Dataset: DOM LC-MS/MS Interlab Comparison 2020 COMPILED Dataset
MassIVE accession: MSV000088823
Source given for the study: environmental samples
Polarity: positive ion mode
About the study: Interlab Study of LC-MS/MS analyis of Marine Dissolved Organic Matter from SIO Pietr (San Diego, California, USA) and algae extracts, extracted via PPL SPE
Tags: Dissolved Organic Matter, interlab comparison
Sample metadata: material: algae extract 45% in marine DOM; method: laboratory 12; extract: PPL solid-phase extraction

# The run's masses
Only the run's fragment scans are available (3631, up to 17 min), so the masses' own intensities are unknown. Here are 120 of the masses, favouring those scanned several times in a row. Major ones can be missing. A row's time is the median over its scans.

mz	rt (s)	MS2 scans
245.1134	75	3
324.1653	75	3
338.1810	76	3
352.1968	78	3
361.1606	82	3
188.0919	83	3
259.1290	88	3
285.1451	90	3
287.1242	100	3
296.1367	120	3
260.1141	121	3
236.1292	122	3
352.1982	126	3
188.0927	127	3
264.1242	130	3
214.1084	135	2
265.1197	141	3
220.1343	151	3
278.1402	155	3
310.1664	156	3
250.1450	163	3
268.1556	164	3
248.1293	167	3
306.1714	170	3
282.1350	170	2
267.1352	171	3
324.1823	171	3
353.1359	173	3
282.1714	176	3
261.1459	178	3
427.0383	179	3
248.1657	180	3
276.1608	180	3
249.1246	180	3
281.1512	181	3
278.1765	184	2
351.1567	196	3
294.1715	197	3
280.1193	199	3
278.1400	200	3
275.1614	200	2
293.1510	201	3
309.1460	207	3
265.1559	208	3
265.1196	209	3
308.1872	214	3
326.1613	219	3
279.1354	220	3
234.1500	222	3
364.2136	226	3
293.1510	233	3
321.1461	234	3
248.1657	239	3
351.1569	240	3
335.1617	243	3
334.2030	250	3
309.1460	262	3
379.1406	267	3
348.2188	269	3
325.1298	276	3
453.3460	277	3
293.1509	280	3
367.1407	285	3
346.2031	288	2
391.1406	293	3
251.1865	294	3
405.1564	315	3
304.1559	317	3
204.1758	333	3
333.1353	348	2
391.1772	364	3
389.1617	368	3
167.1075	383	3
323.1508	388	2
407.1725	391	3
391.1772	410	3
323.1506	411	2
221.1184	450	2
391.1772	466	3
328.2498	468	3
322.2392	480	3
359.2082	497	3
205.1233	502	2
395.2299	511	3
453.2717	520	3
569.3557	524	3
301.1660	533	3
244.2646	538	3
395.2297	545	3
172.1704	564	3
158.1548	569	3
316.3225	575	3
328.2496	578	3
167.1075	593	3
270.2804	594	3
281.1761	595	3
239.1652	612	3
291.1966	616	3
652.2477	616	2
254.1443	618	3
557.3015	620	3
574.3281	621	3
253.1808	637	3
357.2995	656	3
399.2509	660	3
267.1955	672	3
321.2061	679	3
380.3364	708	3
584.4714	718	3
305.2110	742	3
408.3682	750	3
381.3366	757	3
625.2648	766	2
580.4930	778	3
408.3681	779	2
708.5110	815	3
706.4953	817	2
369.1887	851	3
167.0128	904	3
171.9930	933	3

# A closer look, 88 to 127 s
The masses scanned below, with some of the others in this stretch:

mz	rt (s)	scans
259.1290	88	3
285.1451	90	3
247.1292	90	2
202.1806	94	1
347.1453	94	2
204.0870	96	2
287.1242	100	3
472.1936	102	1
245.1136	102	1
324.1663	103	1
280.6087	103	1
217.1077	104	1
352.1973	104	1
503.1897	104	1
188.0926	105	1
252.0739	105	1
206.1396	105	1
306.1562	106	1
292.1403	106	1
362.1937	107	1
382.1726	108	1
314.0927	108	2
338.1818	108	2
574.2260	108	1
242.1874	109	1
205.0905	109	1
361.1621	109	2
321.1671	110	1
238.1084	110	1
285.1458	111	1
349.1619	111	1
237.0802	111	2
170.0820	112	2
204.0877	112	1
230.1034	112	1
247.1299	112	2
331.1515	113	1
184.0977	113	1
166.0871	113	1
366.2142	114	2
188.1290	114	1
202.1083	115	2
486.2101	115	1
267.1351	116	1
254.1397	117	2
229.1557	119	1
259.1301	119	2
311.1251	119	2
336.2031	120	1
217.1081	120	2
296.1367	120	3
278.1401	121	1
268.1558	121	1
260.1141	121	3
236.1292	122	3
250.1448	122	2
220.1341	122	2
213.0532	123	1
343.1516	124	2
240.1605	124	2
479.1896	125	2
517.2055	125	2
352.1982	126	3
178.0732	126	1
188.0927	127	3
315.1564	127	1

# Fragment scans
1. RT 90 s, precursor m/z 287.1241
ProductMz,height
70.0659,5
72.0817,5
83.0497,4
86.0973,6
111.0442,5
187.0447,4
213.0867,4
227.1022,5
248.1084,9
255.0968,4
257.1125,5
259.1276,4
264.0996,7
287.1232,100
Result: Mass differences fit C2H4O2 to 227.1022. Fragments with one fitting formula: 86.0973 C5H12N+, 83.0497 C5H7O+, 72.0817 C4H10N+, 70.0659 C4H8N+. Possible markers: 86.0973 (leucine or isoleucine immonium), 70.0659 (proline immonium). Formula: undetermined. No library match.

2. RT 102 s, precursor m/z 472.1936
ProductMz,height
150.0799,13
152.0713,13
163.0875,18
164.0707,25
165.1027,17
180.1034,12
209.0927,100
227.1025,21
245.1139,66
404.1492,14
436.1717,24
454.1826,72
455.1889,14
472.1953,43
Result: Ion formula probably C20H30N3O10+.
Peak assignments:
  150.0799 = C8H10N2O+•
  152.0713 = C8H10NO2+
  163.0875 = C9H11N2O+
  164.0707 = C9H10NO2+
  165.1027 = C9H13N2O+
  180.1034 = C10H14NO2+
  209.0927 = C10H13N2O3+
  245.1139 = C10H17N2O5+
  404.1492 = C19H22N3O7+
  454.1826 = C20H28N3O9+ (H2O lost)
  472.1953 = C20H30N3O10+ precursor

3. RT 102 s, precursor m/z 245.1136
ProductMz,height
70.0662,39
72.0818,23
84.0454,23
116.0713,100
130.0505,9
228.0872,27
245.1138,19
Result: Composition C10H17N2O5+; not identified further.
Peak assignments:
  70.0662 = C4H8N+
  72.0818 = C4H10N+
  84.0454 = C4H6NO+
  116.0713 = C5H10NO2+
  130.0505 = C5H8NO3+
  228.0872 = C10H14NO5+ (NH3 lost)
  245.1138 = C10H17N2O5+ precursor

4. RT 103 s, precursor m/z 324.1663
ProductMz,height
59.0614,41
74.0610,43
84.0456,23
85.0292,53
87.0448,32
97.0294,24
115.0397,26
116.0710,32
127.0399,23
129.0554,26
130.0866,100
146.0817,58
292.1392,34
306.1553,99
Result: Likely formula C13H25NO8 ([M+H]+, ion C13H26NO8+). Likely class: Organooxygen compounds.
Peak assignments:
  74.0610 = C3H8NO+
  84.0456 = C4H6NO+
  85.0292 = C4H5O2+
  87.0448 = C4H7O2+
  97.0294 = C5H5O2+
  115.0397 = C5H7O3+
  116.0710 = C5H10NO2+
  127.0399 = C6H7O3+
  129.0554 = C6H9O3+
  130.0866 = C6H12NO2+
  146.0817 = C6H12NO3+
  306.1553 = C13H24NO7+ (H2O lost)

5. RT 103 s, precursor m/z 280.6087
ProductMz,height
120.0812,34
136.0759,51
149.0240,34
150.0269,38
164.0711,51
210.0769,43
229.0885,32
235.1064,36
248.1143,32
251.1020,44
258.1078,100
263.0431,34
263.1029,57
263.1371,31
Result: Formula: undetermined. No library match.

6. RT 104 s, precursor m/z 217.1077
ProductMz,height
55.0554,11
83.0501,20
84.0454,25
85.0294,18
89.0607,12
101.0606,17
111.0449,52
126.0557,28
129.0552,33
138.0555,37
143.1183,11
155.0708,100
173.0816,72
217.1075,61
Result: Ion formula probably C10H17O5+.
Peak assignments:
  55.0554 = C4H7+
  83.0501 = C5H7O+
  85.0294 = C4H5O2+
  89.0607 = C4H9O2+
  101.0606 = C5H9O2+
  111.0449 = C6H7O2+
  129.0552 = C6H9O3+ (C4H8O2 lost)
  155.0708 = C8H11O3+ (C2H6O2 lost)
  173.0816 = C8H13O4+ (C2H4O lost)
  217.1075 = C10H17O5+ precursor

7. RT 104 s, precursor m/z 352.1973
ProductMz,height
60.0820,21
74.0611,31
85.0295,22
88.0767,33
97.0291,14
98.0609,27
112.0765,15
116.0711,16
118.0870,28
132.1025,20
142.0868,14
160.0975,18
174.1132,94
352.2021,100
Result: Candidate ion formulas, none certain: C15H30NO8+ 0.88. If C15H30NO8+: fragments: 174.1132 C8H16NO3+, 160.0975 C7H14NO3+, 142.0868 C7H12NO2+, 132.1025 C6H14NO2+, 118.0870 C5H12NO2+, 116.0711 C5H10NO2+, 112.0765 C6H10NO+, 98.0609 C5H8NO+, 97.0291 C5H5O2+, 88.0767 C4H10NO+, 85.0295 C4H5O2+, 74.0611 C3H8NO+, 60.0820 C3H10N+. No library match.

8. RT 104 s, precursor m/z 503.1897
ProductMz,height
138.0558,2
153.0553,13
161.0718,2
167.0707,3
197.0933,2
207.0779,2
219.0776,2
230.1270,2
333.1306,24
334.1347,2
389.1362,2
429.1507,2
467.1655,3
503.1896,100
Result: Fragments with one fitting formula: 138.0558 C7H8NO2+. Formula: undetermined. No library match.

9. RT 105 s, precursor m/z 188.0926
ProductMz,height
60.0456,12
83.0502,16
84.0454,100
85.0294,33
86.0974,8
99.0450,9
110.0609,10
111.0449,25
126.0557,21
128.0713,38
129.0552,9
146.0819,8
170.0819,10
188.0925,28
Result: Composition C8H14NO4+; not identified further.
Peak assignments:
  60.0456 = C2H6NO+
  83.0502 = C5H7O+
  84.0454 = C4H6NO+
  85.0294 = C4H5O2+
  86.0974 = C5H12N+
  99.0450 = C5H7O2+ (C3H7NO2 lost)
  110.0609 = C6H8NO+ (C2H6O3 lost)
  111.0449 = C6H7O2+ (C2H7NO2 lost)
  126.0557 = C6H8NO2+ (C2H6O2 lost)
  128.0713 = C6H10NO2+ (C2H4O2 lost)
  129.0552 = C6H9O3+ (C2H5NO lost)
  146.0819 = C6H12NO3+ (C2H2O lost)
  170.0819 = C8H12NO3+ (H2O lost)
  188.0925 = C8H14NO4+ precursor

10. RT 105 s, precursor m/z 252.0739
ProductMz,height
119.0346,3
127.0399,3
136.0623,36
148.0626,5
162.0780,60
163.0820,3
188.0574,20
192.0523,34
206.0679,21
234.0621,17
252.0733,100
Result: Tentatively 2-(9H-purin-6-ylamino)butanedioic acid, O=C(O)CC(Nc1ncnc2[nH]cnc12)C(=O)O (C9H9N5O4, [M+H]+).
Peak assignments:
  119.0346 = C4H7O4+
  127.0399 = C6H7O3+
  136.0623 = C5H6N5+
  148.0626 = C6H6N5+
  162.0780 = C7H8N5+ (C2H2O4 lost)
  188.0574 = C8H6N5O+ (CH2O2 + H2O lost)
  192.0523 = C7H6N5O2+ (C2H4O2 lost)
  206.0679 = C8H8N5O2+ (CH2O2 lost)
  252.0733 = C9H10N5O4+ precursor
Ranked candidates for C9H9N5O4 [M+H]+:
  2-(9H-purin-6-ylamino)butanedioic acid, O=C(O)CC(Nc1ncnc2[nH]cnc12)C(=O)O (0.69)
  not listed (0.31)

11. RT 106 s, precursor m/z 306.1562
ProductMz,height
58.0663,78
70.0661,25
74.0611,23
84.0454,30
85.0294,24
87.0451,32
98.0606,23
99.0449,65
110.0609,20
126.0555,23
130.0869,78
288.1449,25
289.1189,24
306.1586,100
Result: Elutes with scan 4, and the two masses fit one molecule, C13H25NO8, as [M+H]+ there and [M+H-H2O]+ here. Without that clue: Mass differences fit H2O to 288.1449. Fragments with one fitting formula: 130.0869 C6H12NO2+, 110.0609 C6H8NO+, 99.0449 C5H7O2+, 98.0606 C5H8NO+, 87.0451 C4H7O2+, 85.0294 C4H5O2+, 84.0454 C4H6NO+, 74.0611 C3H8NO+, 70.0661 C4H8N+. Possible markers: 84.0454 (glutamate or glutamine fragment), 70.0661 (proline immonium). Formula: undetermined. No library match.

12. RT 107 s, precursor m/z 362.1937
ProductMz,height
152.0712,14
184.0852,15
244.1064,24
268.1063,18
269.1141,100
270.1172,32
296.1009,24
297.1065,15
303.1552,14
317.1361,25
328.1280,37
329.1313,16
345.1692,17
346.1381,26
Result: Likely calcium adduct ion: CaC15H34N2O3S+.

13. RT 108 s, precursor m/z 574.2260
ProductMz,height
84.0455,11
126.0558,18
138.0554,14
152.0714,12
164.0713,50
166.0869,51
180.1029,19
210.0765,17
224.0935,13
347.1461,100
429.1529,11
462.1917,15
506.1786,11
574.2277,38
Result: Fragments with one fitting formula: 126.0558 C6H8NO2+, 84.0455 C4H6NO+. Candidate ion formulas, none certain: C24H36N3O13+ 0.13. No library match.

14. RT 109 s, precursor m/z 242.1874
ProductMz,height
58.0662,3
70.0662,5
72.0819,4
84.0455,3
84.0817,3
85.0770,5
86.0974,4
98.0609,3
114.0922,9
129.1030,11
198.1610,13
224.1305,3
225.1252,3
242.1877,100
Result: Ion formula probably C12H24N3O2+. The call may need more than this one scan.
Peak assignments:
  58.0662 = C3H8N+
  70.0662 = C4H8N+
  72.0819 = C4H10N+
  84.0455 = C4H6NO+
  84.0817 = C5H10N+
  85.0770 = C4H9N2+
  86.0974 = C5H12N+
  98.0609 = C5H8NO+
  114.0922 = C6H12NO+
  129.1030 = C6H13N2O+
  198.1610 = C10H20N3O+ (C2H4O lost)
  242.1877 = C12H24N3O2+ precursor

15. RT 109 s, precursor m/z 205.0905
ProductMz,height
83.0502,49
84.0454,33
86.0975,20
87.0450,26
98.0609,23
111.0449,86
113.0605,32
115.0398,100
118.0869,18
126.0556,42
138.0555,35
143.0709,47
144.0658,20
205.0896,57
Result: Ion formula probably C8H14NO5+. The selected precursor is its M+1 isotope peak.

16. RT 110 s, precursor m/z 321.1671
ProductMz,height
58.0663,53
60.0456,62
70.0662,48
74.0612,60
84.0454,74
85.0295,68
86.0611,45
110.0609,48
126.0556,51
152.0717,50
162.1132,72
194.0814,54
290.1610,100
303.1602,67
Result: Composition C13H25N2O7+; not identified further. Another ion of the same compound would help confirm this.
Peak assignments:
  58.0663 = C3H8N+
  60.0456 = C2H6NO+
  70.0662 = C4H8N+
  74.0612 = C3H8NO+
  84.0454 = C4H6NO+
  85.0295 = C4H5O2+
  86.0611 = C4H8NO+
  110.0609 = C6H8NO+
  126.0556 = C6H8NO2+
  152.0717 = C8H10NO2+
  162.1132 = C7H16NO3+

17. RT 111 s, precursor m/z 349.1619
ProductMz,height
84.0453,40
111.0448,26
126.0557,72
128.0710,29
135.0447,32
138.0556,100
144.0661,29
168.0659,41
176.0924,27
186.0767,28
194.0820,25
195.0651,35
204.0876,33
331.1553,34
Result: Likely formula C14H24N2O8 ([M+H]+, ion C14H25N2O8+).
Peak assignments:
  84.0453 = C4H6NO+
  111.0448 = C6H7O2+
  126.0557 = C6H8NO2+
  128.0710 = C6H10NO2+
  135.0447 = C8H7O2+
  138.0556 = C7H8NO2+
  144.0661 = C6H10NO3+
  168.0659 = C8H10NO3+
  176.0924 = C7H14NO4+
  186.0767 = C8H12NO4+
  204.0876 = C8H14NO5+

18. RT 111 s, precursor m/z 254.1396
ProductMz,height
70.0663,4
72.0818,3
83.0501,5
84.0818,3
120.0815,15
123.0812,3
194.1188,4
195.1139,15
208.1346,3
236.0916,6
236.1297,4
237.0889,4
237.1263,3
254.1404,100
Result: Likely formula C13H19NO4 ([M+H]+, ion C13H20NO4+).
Peak assignments:
  70.0663 = C4H8N+
  72.0818 = C4H10N+
  83.0501 = C5H7O+
  84.0818 = C5H10N+
  120.0815 = C8H10N+
  194.1188 = C11H16NO2+ (C2H4O2 lost)
  208.1346 = C12H18NO2+ (CH2O2 lost)
  236.1297 = C13H18NO3+ (H2O lost)
  254.1404 = C13H20NO4+ precursor

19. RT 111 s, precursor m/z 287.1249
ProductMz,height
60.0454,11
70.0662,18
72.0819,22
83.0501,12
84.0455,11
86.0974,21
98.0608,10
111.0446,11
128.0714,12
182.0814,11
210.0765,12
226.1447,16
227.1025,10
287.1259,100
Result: Formula C12H18N2O6 ([M+H]+), rings plus double bonds: 5. No structure assigned.
Peak assignments:
  60.0454 = C2H6NO+
  70.0662 = C4H8N+
  72.0819 = C4H10N+
  83.0501 = C5H7O+
  84.0455 = C4H6NO+
  86.0974 = C5H12N+
  98.0608 = C5H8NO+
  111.0446 = C6H7O2+
  128.0714 = C6H10NO2+
  182.0814 = C9H12NO3+
  210.0765 = C10H12NO4+ (C2H7NO2 lost)
  287.1259 = C12H19N2O6+ precursor

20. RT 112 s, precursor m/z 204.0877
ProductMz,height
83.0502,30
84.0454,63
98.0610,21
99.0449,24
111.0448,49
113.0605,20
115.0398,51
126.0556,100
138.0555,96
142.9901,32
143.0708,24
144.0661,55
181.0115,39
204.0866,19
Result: Composition C8H14NO5+; not identified further.
Peak assignments:
  83.0502 = C5H7O+
  84.0454 = C4H6NO+
  98.0610 = C5H8NO+
  99.0449 = C5H7O2+
  111.0448 = C6H7O2+ (C2H7NO3 lost)
  113.0605 = C6H9O2+ (C2H5NO3 lost)
  115.0398 = C5H7O3+ (C3H7NO2 lost)
  126.0556 = C6H8NO2+ (C2H6O3 lost)
  138.0555 = C7H8NO2+
  143.0708 = C7H11O3+ (CH3NO2 lost)
  144.0661 = C6H10NO3+ (C2H4O2 lost)
  204.0866 = C8H14NO5+ precursor
Ranked candidates:
  N-acetylglucosamine, CC(=O)NC1C(O)OC(CO)C(O)C1O as [M+H-H2O]+ (0.16)
  N-Acetyl-D-Mannosamine, CC(=O)NC(C=O)C(O)C(O)C(O)CO as [M+H-H2O]+ (0.10)
  CC1=NC2C(O1)OC(CO)C(O)C2O as [M+H]+ (0.08)
  CC(=O)NC1C(O)C2COC(O2)C1O as [M+H]+ (0.04)
  CC(=O)NC1=CC(O)C(CO)OC1O as [M+H]+ (0.04)
  not listed (0.58)

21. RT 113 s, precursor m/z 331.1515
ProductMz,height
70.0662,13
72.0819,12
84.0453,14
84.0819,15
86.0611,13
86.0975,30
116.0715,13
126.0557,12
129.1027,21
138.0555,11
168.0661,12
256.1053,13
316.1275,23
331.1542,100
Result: Elutes with scan 17, and together they fit one molecule, C14H24N2O8, as [M+H]+ there and [M+H-H2O]+ here. From this scan alone: Candidate ion formulas, none certain: C14H23N2O7+ 0.89. The first would be C14H22N2O7 as [M+H]+. If C14H23N2O7+: fragment formulas: 168.0661 C8H10NO3+, 138.0555 C7H8NO2+, 129.1027 C6H13N2O+, 126.0557 C6H8NO2+, 116.0715 C5H10NO2+, 86.0975 C5H12N+, 86.0611 C4H8NO+, 84.0819 C5H10N+, 84.0453 C4H6NO+, 72.0819 C4H10N+, 70.0662 C4H8N+. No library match.

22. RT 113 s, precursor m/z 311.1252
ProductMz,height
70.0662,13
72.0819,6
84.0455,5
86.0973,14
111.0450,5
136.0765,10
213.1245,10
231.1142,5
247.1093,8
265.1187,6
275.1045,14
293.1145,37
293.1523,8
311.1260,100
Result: Likely formula C14H18N2O6 ([M+H]+, ion C14H19N2O6+).
Peak assignments:
  70.0662 = C4H8N+
  72.0819 = C4H10N+
  84.0455 = C4H6NO+
  86.0973 = C5H12N+
  111.0450 = C6H7O2+
  136.0765 = C8H10NO+
  213.1245 = C10H17N2O3+ (C4H2O3 lost)
  231.1142 = C13H15N2O2+ (CH4O4 lost)
  247.1093 = C13H15N2O3+ (CH2O2 + H2O lost)
  265.1187 = C13H17N2O4+ (CH2O2 lost)
  275.1045 = C14H15N2O4+ (2 H2O lost)
  293.1145 = C14H17N2O5+ (H2O lost)
  311.1260 = C14H19N2O6+ precursor

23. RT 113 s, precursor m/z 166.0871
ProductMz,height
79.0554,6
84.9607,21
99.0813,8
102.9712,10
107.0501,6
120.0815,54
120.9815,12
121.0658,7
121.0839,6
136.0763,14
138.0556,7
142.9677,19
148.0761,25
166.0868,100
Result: Likely formula C9H11NO2 ([M+H]+, ion C9H12NO2+).
Peak assignments:
  79.0554 = C6H7+ (C3H5NO2 lost)
  99.0813 = C6H11O+ (C3HNO lost)
  107.0501 = C7H7O+ (C2H5NO lost)
  120.0815 = C8H10N+ (CH2O2 lost)
  121.0658 = C8H9O+ (CH3NO lost)
  136.0763 = C8H10NO+ (CH2O lost)
  138.0556 = C7H8NO2+ (C2H4 lost)
  148.0761 = C9H10NO+ (H2O lost)
  166.0868 = C9H12NO2+ precursor

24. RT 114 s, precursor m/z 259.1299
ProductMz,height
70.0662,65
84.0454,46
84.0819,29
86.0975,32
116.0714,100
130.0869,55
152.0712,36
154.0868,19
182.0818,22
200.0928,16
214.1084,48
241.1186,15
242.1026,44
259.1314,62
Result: Composition C11H19N2O5+; not identified further.
Peak assignments:
  70.0662 = C4H8N+
  84.0454 = C4H6NO+
  84.0819 = C5H10N+
  86.0975 = C5H12N+
  116.0714 = C5H10NO2+
  130.0869 = C6H12NO2+
  152.0712 = C8H10NO2+
  154.0868 = C8H12NO2+
  182.0818 = C9H12NO3+ (C2H7NO2 lost)
  200.0928 = C9H14NO4+ (C2H5NO lost)
  214.1084 = C10H16NO4+ (CH3NO lost)
  241.1186 = C11H17N2O4+ (H2O lost)
  259.1314 = C11H19N2O5+ precursor

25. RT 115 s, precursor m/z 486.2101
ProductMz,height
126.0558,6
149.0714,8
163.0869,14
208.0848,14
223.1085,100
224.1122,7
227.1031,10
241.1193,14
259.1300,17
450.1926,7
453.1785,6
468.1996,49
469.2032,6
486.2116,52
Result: Ion formula probably C21H32N3O10+.
Peak assignments:
  126.0558 = C6H8NO2+
  149.0714 = C8H9N2O+
  163.0869 = C9H11N2O+
  208.0848 = C10H12N2O3+•
  223.1085 = C11H15N2O3+
  227.1031 = C10H15N2O4+
  241.1193 = C11H17N2O4+
  259.1300 = C11H19N2O5+
  468.1996 = C21H30N3O9+ (H2O lost)
  486.2116 = C21H32N3O10+ precursor

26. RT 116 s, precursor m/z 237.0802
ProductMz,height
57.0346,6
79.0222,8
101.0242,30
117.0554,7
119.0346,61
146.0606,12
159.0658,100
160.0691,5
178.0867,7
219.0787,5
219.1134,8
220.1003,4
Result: Candidate ion formulas, none certain: C9H17O5S+ 0.70. The first would be C9H16O5S as [M+H]+. If C9H17O5S+: peaks explained: 159.0658 C7H11O4+, 119.0346 C4H7O4+, 117.0554 C5H9O3+, 101.0242 C4H5O3+, 79.0222 C2H7OS+, 57.0346 C3H5O+. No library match.

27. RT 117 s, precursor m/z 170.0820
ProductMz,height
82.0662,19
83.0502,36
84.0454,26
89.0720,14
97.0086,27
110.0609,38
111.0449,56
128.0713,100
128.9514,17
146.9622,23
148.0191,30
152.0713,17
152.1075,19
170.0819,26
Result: Composition C8H12NO3+; not identified further.
Peak assignments:
  82.0662 = C5H8N+ (C3H4O3 lost)
  83.0502 = C5H7O+ (C3H5NO2 lost)
  84.0454 = C4H6NO+ (C4H6O2 lost)
  110.0609 = C6H8NO+ (C2H4O2 lost)
  111.0449 = C6H7O2+ (C2H5NO lost)
  128.0713 = C6H10NO2+ (C2H2O lost)
  152.0713 = C8H10NO2+ (H2O lost)
  170.0819 = C8H12NO3+ precursor

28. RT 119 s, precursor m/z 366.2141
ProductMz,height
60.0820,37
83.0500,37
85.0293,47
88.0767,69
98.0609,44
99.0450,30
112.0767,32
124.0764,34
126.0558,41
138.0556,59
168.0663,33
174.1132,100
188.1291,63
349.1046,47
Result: Likely formula C16H31NO8 ([M+H]+, ion C16H32NO8+).
Peak assignments:
  60.0820 = C3H10N+
  83.0500 = C5H7O+
  85.0293 = C4H5O2+
  88.0767 = C4H10NO+
  98.0609 = C5H8NO+
  99.0450 = C5H7O2+
  112.0767 = C6H10NO+
  124.0764 = C7H10NO+
  126.0558 = C6H8NO2+
  138.0556 = C7H8NO2+
  168.0663 = C8H10NO3+
  174.1132 = C8H16NO3+
  188.1291 = C9H18NO3+

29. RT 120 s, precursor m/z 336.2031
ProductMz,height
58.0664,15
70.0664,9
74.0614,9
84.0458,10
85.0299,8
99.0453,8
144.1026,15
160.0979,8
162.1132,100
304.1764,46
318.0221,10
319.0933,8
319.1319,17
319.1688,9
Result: Likely formula C15H29NO7 ([M+H]+, ion C15H30NO7+).
Peak assignments:
  58.0664 = C3H8N+
  70.0664 = C4H8N+
  74.0614 = C3H8NO+
  84.0458 = C4H6NO+
  85.0299 = C4H5O2+
  99.0453 = C5H7O2+
  144.1026 = C7H14NO2+
  160.0979 = C7H14NO3+
  162.1132 = C7H16NO3+
  304.1764 = C14H26NO6+ (CH4O lost)

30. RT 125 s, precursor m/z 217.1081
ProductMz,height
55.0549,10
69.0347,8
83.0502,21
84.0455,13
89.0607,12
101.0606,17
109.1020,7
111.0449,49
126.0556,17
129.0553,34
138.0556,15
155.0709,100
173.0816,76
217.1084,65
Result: Tentatively Lactone G (AA-DEG), O=C1CCCCC(=O)OCCOCCO1 or a related isomer (C10H16O5, [M+H]+).
Peak assignments:
  55.0549 = C4H7+
  69.0347 = C4H5O+
  83.0502 = C5H7O+
  89.0607 = C4H9O2+
  101.0606 = C5H9O2+
  109.1020 = C8H13+
  111.0449 = C6H7O2+
  129.0553 = C6H9O3+ (C4H8O2 lost)
  155.0709 = C8H11O3+ (C2H6O2 lost)
  173.0816 = C8H13O4+ (C2H4O lost)
  217.1084 = C10H17O5+ precursor
Ranked candidates for C10H16O5 [M+H]+:
  Lactone G (AA-DEG), O=C1CCCCC(=O)OCCOCCO1 (0.40)
  not listed (0.60)

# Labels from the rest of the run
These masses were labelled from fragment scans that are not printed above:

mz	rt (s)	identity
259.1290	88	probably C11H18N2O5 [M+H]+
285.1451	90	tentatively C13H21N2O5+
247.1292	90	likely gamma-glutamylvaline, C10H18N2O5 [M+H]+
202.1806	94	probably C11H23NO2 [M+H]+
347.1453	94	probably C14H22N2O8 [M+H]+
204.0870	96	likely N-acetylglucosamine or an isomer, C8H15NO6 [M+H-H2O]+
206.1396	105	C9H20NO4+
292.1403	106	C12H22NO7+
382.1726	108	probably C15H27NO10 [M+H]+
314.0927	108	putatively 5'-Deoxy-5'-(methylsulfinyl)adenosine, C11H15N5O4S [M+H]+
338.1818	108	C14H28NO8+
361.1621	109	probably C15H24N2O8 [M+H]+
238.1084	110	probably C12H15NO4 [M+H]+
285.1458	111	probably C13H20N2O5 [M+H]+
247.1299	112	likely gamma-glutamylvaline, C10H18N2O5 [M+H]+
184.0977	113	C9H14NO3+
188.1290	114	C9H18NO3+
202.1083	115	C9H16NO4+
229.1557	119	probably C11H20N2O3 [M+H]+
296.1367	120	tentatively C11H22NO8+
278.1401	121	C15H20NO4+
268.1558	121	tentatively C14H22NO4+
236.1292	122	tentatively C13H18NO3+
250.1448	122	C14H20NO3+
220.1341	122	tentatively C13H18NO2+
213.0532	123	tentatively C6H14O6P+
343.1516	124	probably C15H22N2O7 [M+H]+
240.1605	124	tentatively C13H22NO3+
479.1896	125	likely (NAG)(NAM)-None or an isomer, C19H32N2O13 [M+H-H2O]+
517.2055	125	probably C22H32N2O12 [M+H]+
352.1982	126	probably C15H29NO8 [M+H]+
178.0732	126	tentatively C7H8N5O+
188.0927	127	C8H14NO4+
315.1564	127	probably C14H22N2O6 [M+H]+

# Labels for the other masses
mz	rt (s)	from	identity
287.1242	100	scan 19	probably C12H18N2O6 [M+H]+
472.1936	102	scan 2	tentatively C20H30N3O10+
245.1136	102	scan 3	C10H17N2O5+
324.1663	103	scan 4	probably C13H25NO8 [M+H]+
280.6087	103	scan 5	unknown
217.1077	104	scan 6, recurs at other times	tentatively C10H17O5+ (perhaps background, or a peak's tail)
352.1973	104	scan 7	unknown
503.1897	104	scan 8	unknown
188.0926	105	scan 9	C8H14NO4+
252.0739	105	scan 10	tentatively 2-(9H-purin-6-ylamino)butanedioic acid, C9H9N5O4 [M+H]+
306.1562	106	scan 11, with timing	probably [M+H-H2O]+ of the molecule that gives 324.1663 (C13H25NO8)
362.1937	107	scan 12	probably a calcium adduct ion
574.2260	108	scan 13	unknown
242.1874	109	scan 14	tentatively C12H24N3O2+
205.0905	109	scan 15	perhaps an isotope peak of C8H14NO5+
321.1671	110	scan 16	probably C13H25N2O7+
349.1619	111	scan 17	probably C14H24N2O8 [M+H]+
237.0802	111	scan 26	unknown
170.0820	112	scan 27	C8H12NO3+
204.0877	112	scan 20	C8H14NO5+
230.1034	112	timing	probably [M+H-NH3]+ of the molecule that gives 247.1299 (likely gamma-glutamylvaline)
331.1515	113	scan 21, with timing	probably [M+H-H2O]+ of the molecule that gives 349.1619 (C14H24N2O8)
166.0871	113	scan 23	probably C9H11NO2 [M+H]+
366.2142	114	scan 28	probably C16H31NO8 [M+H]+
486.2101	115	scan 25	tentatively C21H32N3O10+
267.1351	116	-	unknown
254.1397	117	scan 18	probably C13H19NO4 [M+H]+
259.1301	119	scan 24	C11H19N2O5+
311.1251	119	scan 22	probably C14H18N2O6 [M+H]+
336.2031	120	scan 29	probably C15H29NO7 [M+H]+
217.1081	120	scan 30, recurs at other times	tentatively Lactone G (AA-DEG) or an isomer, C10H16O5 [M+H]+, usually a lab contaminant (perhaps background, or a peak's tail)
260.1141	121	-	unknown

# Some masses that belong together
- At 103 s, 2 masses probably come from one molecule, C13H25NO8: 324.1663 [M+H]+ and 306.1562 [M+H-H2O]+.
- At 111 s, 2 masses probably come from one molecule, C14H24N2O8: 349.1619 [M+H]+ and 331.1515 [M+H-H2O]+.
- At 112 s, 2 masses probably come from one molecule, likely gamma-glutamylvaline (C10H18N2O5): 247.1299 [M+H]+ and 230.1034 [M+H-NH3]+.